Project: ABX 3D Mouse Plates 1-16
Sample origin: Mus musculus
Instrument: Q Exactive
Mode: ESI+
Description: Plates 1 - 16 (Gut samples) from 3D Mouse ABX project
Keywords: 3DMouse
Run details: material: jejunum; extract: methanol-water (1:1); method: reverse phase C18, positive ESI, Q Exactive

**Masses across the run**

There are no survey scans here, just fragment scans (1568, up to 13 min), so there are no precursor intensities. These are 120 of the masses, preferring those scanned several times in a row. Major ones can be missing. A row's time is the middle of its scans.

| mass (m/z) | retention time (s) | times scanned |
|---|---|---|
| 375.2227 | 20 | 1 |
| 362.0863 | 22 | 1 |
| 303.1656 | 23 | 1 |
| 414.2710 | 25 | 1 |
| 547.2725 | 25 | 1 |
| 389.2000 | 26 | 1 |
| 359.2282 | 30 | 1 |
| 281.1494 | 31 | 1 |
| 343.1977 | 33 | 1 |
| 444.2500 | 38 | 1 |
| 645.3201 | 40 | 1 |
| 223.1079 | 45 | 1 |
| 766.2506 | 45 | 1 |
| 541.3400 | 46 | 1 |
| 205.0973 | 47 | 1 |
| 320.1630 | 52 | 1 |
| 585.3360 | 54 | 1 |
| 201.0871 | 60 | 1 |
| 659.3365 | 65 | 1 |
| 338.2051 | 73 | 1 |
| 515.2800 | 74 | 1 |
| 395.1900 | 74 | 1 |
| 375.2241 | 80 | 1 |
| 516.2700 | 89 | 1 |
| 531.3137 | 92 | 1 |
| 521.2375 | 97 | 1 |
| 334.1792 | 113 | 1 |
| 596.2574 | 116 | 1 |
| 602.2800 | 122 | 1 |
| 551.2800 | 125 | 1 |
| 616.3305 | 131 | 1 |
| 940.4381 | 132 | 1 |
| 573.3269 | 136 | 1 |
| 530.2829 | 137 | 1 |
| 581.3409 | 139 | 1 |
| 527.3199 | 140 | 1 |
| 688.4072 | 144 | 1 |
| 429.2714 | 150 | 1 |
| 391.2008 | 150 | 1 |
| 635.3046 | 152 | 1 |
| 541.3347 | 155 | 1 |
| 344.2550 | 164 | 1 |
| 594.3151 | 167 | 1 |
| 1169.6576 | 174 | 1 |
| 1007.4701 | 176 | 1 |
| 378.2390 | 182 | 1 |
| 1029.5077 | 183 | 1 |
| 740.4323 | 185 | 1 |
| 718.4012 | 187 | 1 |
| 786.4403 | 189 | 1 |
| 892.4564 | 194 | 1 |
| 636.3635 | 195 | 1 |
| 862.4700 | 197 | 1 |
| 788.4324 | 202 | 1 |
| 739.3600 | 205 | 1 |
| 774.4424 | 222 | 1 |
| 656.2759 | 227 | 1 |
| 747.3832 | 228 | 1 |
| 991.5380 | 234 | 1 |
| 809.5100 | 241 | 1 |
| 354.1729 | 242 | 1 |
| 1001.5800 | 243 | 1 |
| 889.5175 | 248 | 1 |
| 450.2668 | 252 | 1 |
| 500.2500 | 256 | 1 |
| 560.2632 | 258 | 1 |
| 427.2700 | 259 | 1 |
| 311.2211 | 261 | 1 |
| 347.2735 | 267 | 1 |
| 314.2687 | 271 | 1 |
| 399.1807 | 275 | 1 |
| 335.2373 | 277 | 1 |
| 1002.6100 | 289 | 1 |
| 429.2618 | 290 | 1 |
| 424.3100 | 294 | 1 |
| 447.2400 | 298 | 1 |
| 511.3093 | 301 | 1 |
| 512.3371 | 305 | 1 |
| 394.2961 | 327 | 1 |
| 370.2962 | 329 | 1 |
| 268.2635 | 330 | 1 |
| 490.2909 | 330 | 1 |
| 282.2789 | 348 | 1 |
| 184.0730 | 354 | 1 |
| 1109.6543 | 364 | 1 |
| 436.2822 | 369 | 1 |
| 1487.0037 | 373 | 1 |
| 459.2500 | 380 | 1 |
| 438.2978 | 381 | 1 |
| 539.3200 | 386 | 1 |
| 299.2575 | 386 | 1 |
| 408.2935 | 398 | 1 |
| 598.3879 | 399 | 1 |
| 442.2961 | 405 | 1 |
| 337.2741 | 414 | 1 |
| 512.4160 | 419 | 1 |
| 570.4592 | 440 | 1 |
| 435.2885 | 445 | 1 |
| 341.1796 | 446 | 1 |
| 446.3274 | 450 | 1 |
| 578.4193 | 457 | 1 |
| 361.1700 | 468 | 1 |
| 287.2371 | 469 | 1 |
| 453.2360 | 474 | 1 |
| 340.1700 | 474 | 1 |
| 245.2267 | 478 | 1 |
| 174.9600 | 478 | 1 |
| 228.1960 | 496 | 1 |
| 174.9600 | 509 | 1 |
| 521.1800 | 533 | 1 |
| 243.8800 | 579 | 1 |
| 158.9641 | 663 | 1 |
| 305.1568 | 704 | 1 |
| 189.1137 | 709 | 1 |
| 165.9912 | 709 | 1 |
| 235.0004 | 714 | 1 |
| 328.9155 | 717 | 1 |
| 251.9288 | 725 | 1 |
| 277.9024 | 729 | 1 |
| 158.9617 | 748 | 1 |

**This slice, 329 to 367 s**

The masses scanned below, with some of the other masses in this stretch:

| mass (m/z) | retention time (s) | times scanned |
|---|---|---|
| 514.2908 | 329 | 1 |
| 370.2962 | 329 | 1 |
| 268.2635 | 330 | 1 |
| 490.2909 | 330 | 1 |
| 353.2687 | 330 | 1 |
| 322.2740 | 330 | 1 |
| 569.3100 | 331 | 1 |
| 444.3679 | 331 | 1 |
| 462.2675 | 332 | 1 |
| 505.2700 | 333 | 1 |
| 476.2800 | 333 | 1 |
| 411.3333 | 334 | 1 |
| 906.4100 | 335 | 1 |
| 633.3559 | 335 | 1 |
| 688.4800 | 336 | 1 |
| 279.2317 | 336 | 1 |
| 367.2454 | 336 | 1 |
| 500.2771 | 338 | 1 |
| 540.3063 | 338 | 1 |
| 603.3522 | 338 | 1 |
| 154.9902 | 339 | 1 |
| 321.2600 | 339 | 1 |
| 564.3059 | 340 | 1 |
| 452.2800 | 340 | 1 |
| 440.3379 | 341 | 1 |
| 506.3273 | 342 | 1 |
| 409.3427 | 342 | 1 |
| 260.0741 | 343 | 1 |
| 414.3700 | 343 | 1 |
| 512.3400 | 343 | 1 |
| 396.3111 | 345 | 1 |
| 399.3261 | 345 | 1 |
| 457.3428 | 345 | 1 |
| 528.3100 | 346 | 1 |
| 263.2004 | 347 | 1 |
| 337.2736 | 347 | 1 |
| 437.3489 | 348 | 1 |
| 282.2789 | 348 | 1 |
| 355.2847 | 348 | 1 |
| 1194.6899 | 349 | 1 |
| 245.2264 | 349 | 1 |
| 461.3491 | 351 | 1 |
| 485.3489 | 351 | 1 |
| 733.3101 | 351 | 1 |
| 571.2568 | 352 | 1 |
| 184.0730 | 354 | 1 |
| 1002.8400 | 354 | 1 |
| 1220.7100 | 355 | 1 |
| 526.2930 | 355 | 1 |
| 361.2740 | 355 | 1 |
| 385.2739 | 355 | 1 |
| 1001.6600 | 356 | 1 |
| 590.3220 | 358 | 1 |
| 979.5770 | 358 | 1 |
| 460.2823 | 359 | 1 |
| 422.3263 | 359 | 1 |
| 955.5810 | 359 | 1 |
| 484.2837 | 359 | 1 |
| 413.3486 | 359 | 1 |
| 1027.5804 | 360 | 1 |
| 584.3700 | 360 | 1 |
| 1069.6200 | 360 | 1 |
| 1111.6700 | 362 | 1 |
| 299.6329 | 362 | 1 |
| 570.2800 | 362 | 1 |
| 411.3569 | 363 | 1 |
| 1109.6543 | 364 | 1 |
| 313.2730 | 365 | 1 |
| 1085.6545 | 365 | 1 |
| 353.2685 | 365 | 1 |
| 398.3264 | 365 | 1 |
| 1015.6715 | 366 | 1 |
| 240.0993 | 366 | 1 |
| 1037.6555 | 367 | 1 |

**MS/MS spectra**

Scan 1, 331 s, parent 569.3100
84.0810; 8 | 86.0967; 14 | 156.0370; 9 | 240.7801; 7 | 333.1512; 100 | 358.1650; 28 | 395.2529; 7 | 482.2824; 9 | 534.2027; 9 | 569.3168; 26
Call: Fragments with one fitting formula: 86.0967 C5H12N+, 84.0810 C5H10N+.

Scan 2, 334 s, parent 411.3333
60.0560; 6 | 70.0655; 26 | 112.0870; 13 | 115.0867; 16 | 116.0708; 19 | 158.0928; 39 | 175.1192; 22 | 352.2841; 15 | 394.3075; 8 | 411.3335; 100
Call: A weak lead: FA 16:1 amide of arginine, C22H42N4O3, [M+H]+.
Peaks: 70.0655 C4H8N+; 112.0870 C5H10N3+; 115.0867 C5H11N2O+; 116.0708 C5H10NO2+; 158.0928 C6H12N3O2+; 175.1192 C6H15N4O2+; 394.3075 C22H40N3O3+ (NH3 lost); 411.3335 C22H43N4O3+ precursor

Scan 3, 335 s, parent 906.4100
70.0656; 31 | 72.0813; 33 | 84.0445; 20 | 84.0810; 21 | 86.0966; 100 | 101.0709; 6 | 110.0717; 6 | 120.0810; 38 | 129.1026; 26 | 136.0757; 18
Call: Fragments with one fitting formula: 120.0810 C8H10N+, 101.0709 C4H9N2O+, 86.0966 C5H12N+, 84.0810 C5H10N+, 84.0445 C4H6NO+, 72.0813 C4H10N+, 70.0656 C4H8N+. Often a marker: 120.0810 (phenylalanine immonium), 86.0966 (leucine or isoleucine immonium), 84.0810 (lysine or pipecolate immonium); isomers are possible.

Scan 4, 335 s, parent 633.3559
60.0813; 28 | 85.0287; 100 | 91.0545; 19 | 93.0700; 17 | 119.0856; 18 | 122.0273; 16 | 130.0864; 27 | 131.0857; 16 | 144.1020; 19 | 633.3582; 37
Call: Fragments with one fitting formula: 144.1020 C7H14NO2+, 131.0857 C10H11+, 130.0864 C6H12NO2+, 119.0856 C9H11+, 93.0700 C7H9+, 91.0545 C7H7+, 85.0287 C4H5O2+, 60.0813 C3H10N+. Often a marker: 91.0545 (benzyl or tropylium), 85.0287 (the acylcarnitine marker); isomers are possible.

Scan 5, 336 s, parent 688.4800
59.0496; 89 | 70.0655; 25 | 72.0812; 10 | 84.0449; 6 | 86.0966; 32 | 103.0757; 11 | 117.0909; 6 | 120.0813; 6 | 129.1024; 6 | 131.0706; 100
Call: Tentative formulas, best first: C40H66NO8+ 0.54. Top candidate: [M+H]+ of C40H65NO8. If C40H66NO8+: assigned product ions: 131.0706 C6H11O3+, 120.0813 C8H10N+, 117.0909 C6H13O2+, 103.0757 C5H11O2+, 86.0966 C5H12N+, 84.0449 C4H6NO+, 72.0812 C4H10N+, 70.0655 C4H8N+, 59.0496 C3H7O+.

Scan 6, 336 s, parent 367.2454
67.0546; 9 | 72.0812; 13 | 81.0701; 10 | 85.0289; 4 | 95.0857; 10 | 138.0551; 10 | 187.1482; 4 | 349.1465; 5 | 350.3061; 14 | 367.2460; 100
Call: Tentative composition C19H36NaO5+. This ion alone may not settle the call.
Peaks: 67.0546 C5H7+; 81.0701 C6H9+; 85.0289 C4H5O2+; 95.0857 C7H11+; 187.1482 C14H19+; 367.2460 C19H36NaO5+ precursor

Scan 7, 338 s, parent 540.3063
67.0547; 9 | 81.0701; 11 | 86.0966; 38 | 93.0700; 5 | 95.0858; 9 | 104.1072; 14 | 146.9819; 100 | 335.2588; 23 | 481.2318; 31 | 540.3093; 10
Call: A weak lead: LPC 18:3, C26H48NO7P, [M+Na]+.
Peaks: 67.0547 C5H7+; 81.0701 C6H9+; 86.0966 C5H12N+; 93.0700 C7H9+; 95.0858 C7H11+; 104.1072 C5H14NO+; 146.9819 C2H5NaO4P+; 335.2588 C21H35O3+; 481.2318 C23H39NaO7P+ (C3H9N lost); 540.3093 C26H48NNaO7P+ precursor

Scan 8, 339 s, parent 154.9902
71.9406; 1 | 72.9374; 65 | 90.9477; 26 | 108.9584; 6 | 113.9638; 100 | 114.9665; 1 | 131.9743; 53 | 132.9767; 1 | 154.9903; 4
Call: Likely inorganic or metal-containing ion.

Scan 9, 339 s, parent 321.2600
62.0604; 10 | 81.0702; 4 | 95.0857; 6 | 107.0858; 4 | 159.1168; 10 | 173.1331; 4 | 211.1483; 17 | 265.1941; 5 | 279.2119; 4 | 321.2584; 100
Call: Fragments with one fitting formula: 173.1331 C13H17+, 107.0858 C8H11+, 95.0857 C7H11+, 81.0702 C6H9+, 62.0604 C2H8NO+.

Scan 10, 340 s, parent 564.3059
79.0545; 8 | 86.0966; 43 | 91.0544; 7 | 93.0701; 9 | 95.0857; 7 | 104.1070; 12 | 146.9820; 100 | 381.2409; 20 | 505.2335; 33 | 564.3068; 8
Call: Likely the lipid LPC 20:5 (C28H48NO7P, [M+Na]+).
Peaks: 79.0545 C6H7+; 86.0966 C5H12N+; 91.0544 C7H7+; 93.0701 C7H9+; 95.0857 C7H11+; 104.1070 C5H14NO+; 146.9820 C2H5NaO4P+; 505.2335 C25H39NaO7P+ (C3H9N lost); 564.3068 C28H48NNaO7P+ precursor

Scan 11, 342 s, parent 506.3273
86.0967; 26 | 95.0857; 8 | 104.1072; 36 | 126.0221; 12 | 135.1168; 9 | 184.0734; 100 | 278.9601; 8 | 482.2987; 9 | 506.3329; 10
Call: Likely formula C25H48NO7P ([M+H]+, ion C25H49NO7P+). Class: Glycerophospholipids.
Peaks: 86.0967 C5H12N+; 95.0857 C7H11+; 104.1072 C5H14NO+; 135.1168 C10H15+; 184.0734 C5H15NO4P+

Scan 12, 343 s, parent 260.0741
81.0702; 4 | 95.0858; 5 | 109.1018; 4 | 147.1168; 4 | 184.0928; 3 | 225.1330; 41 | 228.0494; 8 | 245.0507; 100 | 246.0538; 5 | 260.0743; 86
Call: Tentative composition C14H14NO2S+.
Peaks: 245.0507 C13H11NO2S+•; 260.0743 C14H14NO2S+ precursor

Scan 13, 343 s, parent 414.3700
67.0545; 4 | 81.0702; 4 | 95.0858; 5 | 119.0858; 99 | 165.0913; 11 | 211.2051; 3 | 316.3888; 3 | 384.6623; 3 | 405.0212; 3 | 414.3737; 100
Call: Fragments with one fitting formula: 119.0858 C9H11+, 95.0858 C7H11+. Tentative formulas, best first: C23H48N3O3+ 0.50.

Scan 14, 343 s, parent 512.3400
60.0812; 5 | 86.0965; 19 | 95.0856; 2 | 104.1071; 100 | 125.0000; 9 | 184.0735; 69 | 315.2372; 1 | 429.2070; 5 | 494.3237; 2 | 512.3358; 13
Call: Fragments with one fitting formula: 104.1071 C5H14NO+, 86.0965 C5H12N+, 60.0812 C3H10N+. Often a marker: 104.1071 (choline); isomers are possible.

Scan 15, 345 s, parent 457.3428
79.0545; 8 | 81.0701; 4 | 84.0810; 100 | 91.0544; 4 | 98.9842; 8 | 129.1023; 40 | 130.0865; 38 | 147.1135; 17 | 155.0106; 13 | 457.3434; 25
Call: A weak lead: FA 22:6 amide of lysine, C28H44N2O3, [M+H]+.
Peaks: 79.0545 C6H7+; 81.0701 C6H9+; 84.0810 C5H10N+; 91.0544 C7H7+; 130.0865 C6H12NO2+; 147.1135 C6H15N2O2+; 457.3434 C28H45N2O3+ precursor

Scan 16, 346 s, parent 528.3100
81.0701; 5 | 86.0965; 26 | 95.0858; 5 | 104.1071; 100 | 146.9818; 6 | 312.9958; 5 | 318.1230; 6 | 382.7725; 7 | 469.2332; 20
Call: Elutes with scan 11, and together they fit one molecule, C25H48NO7P, as [M+H]+ there and [M+Na]+ here. Without that clue: Tentative composition C27H47NO7P+. This scan alone may not settle the call.
Peaks: 81.0701 C6H9+; 86.0965 C5H12N+; 95.0858 C7H11+; 104.1071 C5H14NO+

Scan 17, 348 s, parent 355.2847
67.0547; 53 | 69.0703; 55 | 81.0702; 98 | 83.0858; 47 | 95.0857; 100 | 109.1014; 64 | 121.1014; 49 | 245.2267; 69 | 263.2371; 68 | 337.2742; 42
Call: Likely formula C21H38O4 ([M+H]+, ion C21H39O4+).
Peaks: 67.0547 C5H7+; 69.0703 C5H9+; 81.0702 C6H9+; 83.0858 C6H11+; 95.0857 C7H11+; 109.1014 C8H13+; 121.1014 C9H13+; 245.2267 C18H29+; 263.2371 C18H31O+ (C3H8O3 lost); 337.2742 C21H37O3+ (H2O lost)

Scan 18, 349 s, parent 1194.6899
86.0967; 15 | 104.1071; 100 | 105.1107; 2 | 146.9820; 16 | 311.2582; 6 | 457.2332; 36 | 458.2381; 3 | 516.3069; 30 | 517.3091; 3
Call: Fragments with one fitting formula: 104.1071 C5H14NO+, 86.0967 C5H12N+. Often a marker: 104.1071 (choline); isomers are possible.

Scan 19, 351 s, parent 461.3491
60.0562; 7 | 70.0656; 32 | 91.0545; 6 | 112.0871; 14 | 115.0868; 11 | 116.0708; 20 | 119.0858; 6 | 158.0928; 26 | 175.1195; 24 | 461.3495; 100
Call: Likely the lipid FA 20:4 amide of arginine (C26H44N4O3, [M+H]+).
Peaks: 70.0656 C4H8N+; 91.0545 C7H7+; 112.0871 C5H10N3+; 115.0868 C5H11N2O+; 116.0708 C5H10NO2+; 119.0858 C9H11+; 158.0928 C6H12N3O2+; 175.1195 C6H15N4O2+; 461.3495 C26H45N4O3+ precursor

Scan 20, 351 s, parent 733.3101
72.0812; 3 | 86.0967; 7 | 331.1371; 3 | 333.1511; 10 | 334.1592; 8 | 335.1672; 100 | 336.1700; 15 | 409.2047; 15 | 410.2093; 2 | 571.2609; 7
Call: Precursor loses C12H20O10 to 409.2047. Fragments with one fitting formula: 86.0967 C5H12N+. Tentative formulas, best first: C39H49N4O6S2+ 0.17.

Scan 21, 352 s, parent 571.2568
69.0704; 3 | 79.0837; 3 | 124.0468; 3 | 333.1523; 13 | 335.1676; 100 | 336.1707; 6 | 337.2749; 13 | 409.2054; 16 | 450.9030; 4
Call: Precursor loses C6H10O5 to 409.2054. Tentative formulas, best first: C30H40N2O7P+ 0.60.

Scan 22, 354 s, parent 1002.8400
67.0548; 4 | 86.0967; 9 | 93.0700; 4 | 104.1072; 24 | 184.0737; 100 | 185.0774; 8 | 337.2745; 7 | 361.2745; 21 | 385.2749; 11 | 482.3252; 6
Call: Fragments with one fitting formula: 104.1072 C5H14NO+, 86.0967 C5H12N+. Often a marker: 104.1072 (choline); isomers are possible.

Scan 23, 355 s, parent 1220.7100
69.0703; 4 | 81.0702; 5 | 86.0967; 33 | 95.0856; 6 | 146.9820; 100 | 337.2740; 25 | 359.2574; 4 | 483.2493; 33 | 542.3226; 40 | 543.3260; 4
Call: Fragments with one fitting formula: 95.0856 C7H11+, 86.0967 C5H12N+.

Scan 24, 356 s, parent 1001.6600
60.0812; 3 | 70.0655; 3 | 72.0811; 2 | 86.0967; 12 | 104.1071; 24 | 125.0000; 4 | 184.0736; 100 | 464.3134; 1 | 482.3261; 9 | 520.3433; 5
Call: Fragments with one fitting formula: 104.1071 C5H14NO+, 86.0967 C5H12N+. Often a marker: 104.1071 (choline); isomers are possible.

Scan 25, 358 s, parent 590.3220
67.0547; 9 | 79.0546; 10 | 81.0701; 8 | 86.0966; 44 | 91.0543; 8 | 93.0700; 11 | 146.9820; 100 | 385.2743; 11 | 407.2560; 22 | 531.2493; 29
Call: A weak lead: LPC 22:6, C30H50NO7P, [M+Na]+.
Peaks: 67.0547 C5H7+; 79.0546 C6H7+; 81.0701 C6H9+; 86.0966 C5H12N+; 91.0543 C7H7+; 93.0700 C7H9+; 146.9820 C2H5NaO4P+; 385.2743 C25H37O3+; 531.2493 C27H41NaO7P+ (C3H9N lost)

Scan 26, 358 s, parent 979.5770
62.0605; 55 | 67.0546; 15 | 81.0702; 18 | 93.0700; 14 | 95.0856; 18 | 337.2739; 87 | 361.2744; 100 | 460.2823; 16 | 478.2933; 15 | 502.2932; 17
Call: Tentative composition C52H79N6O12+. This ion alone may not settle the call.
Peaks: 62.0605 C2H8NO+; 67.0546 C5H7+; 81.0702 C6H9+; 93.0700 C7H9+; 95.0856 C7H11+; 337.2739 C21H37O3+; 361.2744 C23H37O3+; 460.2823 C25H38N3O5+; 502.2932 C27H40N3O6+

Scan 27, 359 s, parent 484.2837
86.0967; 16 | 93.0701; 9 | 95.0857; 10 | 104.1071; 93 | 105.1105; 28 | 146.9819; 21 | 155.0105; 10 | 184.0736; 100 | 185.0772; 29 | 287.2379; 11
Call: Fragments with one fitting formula: 104.1071 C5H14NO+, 95.0857 C7H11+, 93.0701 C7H9+, 86.0967 C5H12N+. Often a marker: 104.1071 (choline); isomers are possible.

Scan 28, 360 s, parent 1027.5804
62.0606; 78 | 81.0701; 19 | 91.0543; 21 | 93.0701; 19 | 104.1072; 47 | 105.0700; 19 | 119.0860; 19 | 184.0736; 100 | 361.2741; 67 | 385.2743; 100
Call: Fragments with one fitting formula: 119.0860 C9H11+, 105.0700 C8H9+, 104.1072 C5H14NO+, 93.0701 C7H9+, 91.0543 C7H7+, 81.0701 C6H9+, 62.0606 C2H8NO+. Often a marker: 104.1072 (choline), 91.0543 (benzyl or tropylium); isomers are possible.

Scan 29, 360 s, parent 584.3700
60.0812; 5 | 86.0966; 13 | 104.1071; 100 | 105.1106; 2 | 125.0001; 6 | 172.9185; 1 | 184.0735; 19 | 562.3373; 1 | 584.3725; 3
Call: Tentative composition C31H55NO7P+. Class: Glycerophospholipids.
Peaks: 60.0812 C3H10N+; 86.0966 C5H12N+; 104.1071 C5H14NO+; 125.0001 C2H6O4P+; 184.0735 C5H15NO4P+; 584.3725 C31H55NO7P+ precursor

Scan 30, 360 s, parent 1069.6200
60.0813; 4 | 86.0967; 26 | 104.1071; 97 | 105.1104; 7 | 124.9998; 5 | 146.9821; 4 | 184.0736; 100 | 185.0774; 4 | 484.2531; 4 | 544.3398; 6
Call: Fragments with one fitting formula: 104.1071 C5H14NO+, 86.0967 C5H12N+. Often a marker: 104.1071 (choline); isomers are possible.

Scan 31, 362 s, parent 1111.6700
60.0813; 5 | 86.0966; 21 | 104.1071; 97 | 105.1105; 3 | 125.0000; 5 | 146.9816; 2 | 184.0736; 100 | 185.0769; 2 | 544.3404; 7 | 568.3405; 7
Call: Fragments with one fitting formula: 104.1071 C5H14NO+, 86.0966 C5H12N+, 60.0813 C3H10N+. Often a marker: 104.1071 (choline); isomers are possible.

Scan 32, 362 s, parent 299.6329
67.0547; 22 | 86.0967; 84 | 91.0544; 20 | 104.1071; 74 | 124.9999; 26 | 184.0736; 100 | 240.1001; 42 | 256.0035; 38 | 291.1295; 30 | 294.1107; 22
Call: Fragments with one fitting formula: 91.0544 C7H7+, 86.0967 C5H12N+, 67.0547 C5H7+. Often a marker: 91.0544 (benzyl or tropylium); isomers are possible.

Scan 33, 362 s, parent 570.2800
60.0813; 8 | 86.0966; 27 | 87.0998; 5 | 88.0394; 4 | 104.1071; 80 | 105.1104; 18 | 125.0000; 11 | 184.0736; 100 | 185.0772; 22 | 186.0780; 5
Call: Tentative composition C28H45NO9P+. This scan alone may not settle the call.
Peaks: 60.0813 C3H10N+; 86.0966 C5H12N+; 104.1071 C5H14NO+; 125.0000 C2H6O4P+; 184.0736 C5H15NO4P+

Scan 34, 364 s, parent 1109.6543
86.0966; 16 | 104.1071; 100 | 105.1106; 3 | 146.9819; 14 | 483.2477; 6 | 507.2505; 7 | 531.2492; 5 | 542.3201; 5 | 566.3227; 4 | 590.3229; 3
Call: Tentative composition C56H100N2NaO14P2+.
Peaks: 86.0966 C5H12N+; 104.1071 C5H14NO+; 146.9819 C2H5NaO4P+

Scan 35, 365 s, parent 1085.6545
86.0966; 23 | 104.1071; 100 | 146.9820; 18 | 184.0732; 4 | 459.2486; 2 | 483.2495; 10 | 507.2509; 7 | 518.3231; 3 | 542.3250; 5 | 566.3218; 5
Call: Tentative composition C54H100N2NaO14P2+.
Peaks: 86.0966 C5H12N+; 104.1071 C5H14NO+; 146.9820 C2H5NaO4P+

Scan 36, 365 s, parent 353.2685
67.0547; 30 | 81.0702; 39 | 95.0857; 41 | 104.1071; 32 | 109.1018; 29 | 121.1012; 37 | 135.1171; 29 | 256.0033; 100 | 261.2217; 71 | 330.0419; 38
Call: Composition C21H37O4+; not identified further.
Peaks: 67.0547 C5H7+; 81.0702 C6H9+; 95.0857 C7H11+; 109.1018 C8H13+; 121.1012 C9H13+; 135.1171 C10H15+; 261.2217 C18H29O+ (C3H8O3 lost)

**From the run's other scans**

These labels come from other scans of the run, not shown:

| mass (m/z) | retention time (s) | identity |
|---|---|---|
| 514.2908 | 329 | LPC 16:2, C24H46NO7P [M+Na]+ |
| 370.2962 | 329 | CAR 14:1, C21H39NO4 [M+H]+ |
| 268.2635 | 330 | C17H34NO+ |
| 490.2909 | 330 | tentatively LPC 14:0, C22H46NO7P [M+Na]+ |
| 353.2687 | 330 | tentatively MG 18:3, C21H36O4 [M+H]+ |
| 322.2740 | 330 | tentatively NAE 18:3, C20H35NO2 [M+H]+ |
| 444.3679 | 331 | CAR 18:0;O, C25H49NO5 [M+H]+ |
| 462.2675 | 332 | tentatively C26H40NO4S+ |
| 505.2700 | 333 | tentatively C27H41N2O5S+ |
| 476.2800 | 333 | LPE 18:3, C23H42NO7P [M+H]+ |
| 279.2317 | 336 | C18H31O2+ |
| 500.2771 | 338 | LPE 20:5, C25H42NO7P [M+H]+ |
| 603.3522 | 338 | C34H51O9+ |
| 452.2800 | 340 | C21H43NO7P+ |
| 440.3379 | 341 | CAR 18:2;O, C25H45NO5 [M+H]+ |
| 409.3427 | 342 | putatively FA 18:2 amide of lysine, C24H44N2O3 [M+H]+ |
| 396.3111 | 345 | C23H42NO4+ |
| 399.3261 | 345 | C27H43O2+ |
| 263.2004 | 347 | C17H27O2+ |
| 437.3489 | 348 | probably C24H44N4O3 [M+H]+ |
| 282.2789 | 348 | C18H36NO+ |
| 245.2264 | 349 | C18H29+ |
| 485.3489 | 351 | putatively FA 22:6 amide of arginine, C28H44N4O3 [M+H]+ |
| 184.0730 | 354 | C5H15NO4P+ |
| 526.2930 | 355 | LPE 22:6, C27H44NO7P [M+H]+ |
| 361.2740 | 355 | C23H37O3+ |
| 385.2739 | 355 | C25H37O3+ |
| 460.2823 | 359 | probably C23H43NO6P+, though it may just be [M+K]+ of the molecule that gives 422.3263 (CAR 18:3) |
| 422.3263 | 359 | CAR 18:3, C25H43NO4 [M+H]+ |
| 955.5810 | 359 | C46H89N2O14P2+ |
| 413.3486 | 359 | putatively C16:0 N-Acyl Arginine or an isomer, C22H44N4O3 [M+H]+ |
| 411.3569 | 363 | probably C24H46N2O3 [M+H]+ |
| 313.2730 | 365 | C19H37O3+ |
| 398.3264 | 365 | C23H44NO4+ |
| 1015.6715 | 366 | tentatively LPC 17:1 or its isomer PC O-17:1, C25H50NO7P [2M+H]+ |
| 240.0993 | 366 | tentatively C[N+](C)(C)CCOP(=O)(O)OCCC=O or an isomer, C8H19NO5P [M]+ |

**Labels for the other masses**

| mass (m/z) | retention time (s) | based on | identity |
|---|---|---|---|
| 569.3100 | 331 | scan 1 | no label |
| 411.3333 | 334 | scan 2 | tentatively FA 16:1 amide of arginine, C22H42N4O3 [M+H]+ |
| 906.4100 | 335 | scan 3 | no label |
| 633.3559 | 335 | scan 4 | no label |
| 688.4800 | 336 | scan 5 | no label |
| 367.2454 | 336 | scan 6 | tentatively C19H36NaO5+ |
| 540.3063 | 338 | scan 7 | tentatively LPC 18:3, C26H48NO7P [M+Na]+ |
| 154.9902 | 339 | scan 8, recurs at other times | probably an inorganic or metal-containing ion (perhaps background, or a peak's tail) |
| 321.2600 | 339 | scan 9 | no label |
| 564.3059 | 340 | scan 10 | likely LPC 20:5, C28H48NO7P [M+Na]+ |
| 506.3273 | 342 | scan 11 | probably C25H48NO7P [M+H]+ |
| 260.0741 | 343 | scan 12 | tentatively C14H14NO2S+ |
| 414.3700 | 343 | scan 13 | no label |
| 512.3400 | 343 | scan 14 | no label |
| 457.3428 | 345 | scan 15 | tentatively FA 22:6 amide of lysine, C28H44N2O3 [M+H]+ |
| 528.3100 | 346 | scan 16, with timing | tentatively C27H47NO7P+, though it may just be [M+Na]+ of the molecule that gives 506.3273 (C25H48NO7P) |
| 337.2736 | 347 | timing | probably [M+H-H2O]+ of the molecule that gives 355.2847 (C21H38O4) |
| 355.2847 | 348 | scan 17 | probably C21H38O4 [M+H]+ |
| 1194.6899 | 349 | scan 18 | no label |
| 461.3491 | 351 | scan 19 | likely FA 20:4 amide of arginine, C26H44N4O3 [M+H]+ |
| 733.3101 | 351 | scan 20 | no label |
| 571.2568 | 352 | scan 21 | no label |
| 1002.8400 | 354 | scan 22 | no label |
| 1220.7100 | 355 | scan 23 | no label |
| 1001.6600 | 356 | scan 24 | no label |
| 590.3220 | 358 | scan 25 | tentatively LPC 22:6, C30H50NO7P [M+Na]+ |
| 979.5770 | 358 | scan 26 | tentatively C52H79N6O12+ |
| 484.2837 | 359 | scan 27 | no label |
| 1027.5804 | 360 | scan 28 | no label |
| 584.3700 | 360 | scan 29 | tentatively C31H55NO7P+ |
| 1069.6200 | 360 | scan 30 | no label |
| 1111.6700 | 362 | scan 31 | no label |
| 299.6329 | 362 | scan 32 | no label |
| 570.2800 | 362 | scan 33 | tentatively C28H45NO9P+ |
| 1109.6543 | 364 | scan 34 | tentatively C56H100N2NaO14P2+ |
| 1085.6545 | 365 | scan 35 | tentatively C54H100N2NaO14P2+ |
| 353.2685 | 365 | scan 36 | C21H37O4+ |
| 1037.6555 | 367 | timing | probably [2M+Na]+ of the molecule that gives 1015.6715 (tentatively LPC 17:1 or its isomer PC O-17:1) |

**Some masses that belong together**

- At 348 s, 2 masses probably come from one molecule, C21H38O4: 355.2847 [M+H]+ and 337.2736 [M+H-H2O]+.
- At 366 s, 2 masses probably come from one molecule, tentatively LPC 17:1 or its isomer PC O-17:1 (C25H50NO7P): 1015.6715 [2M+H]+ and 1037.6555 [2M+Na]+.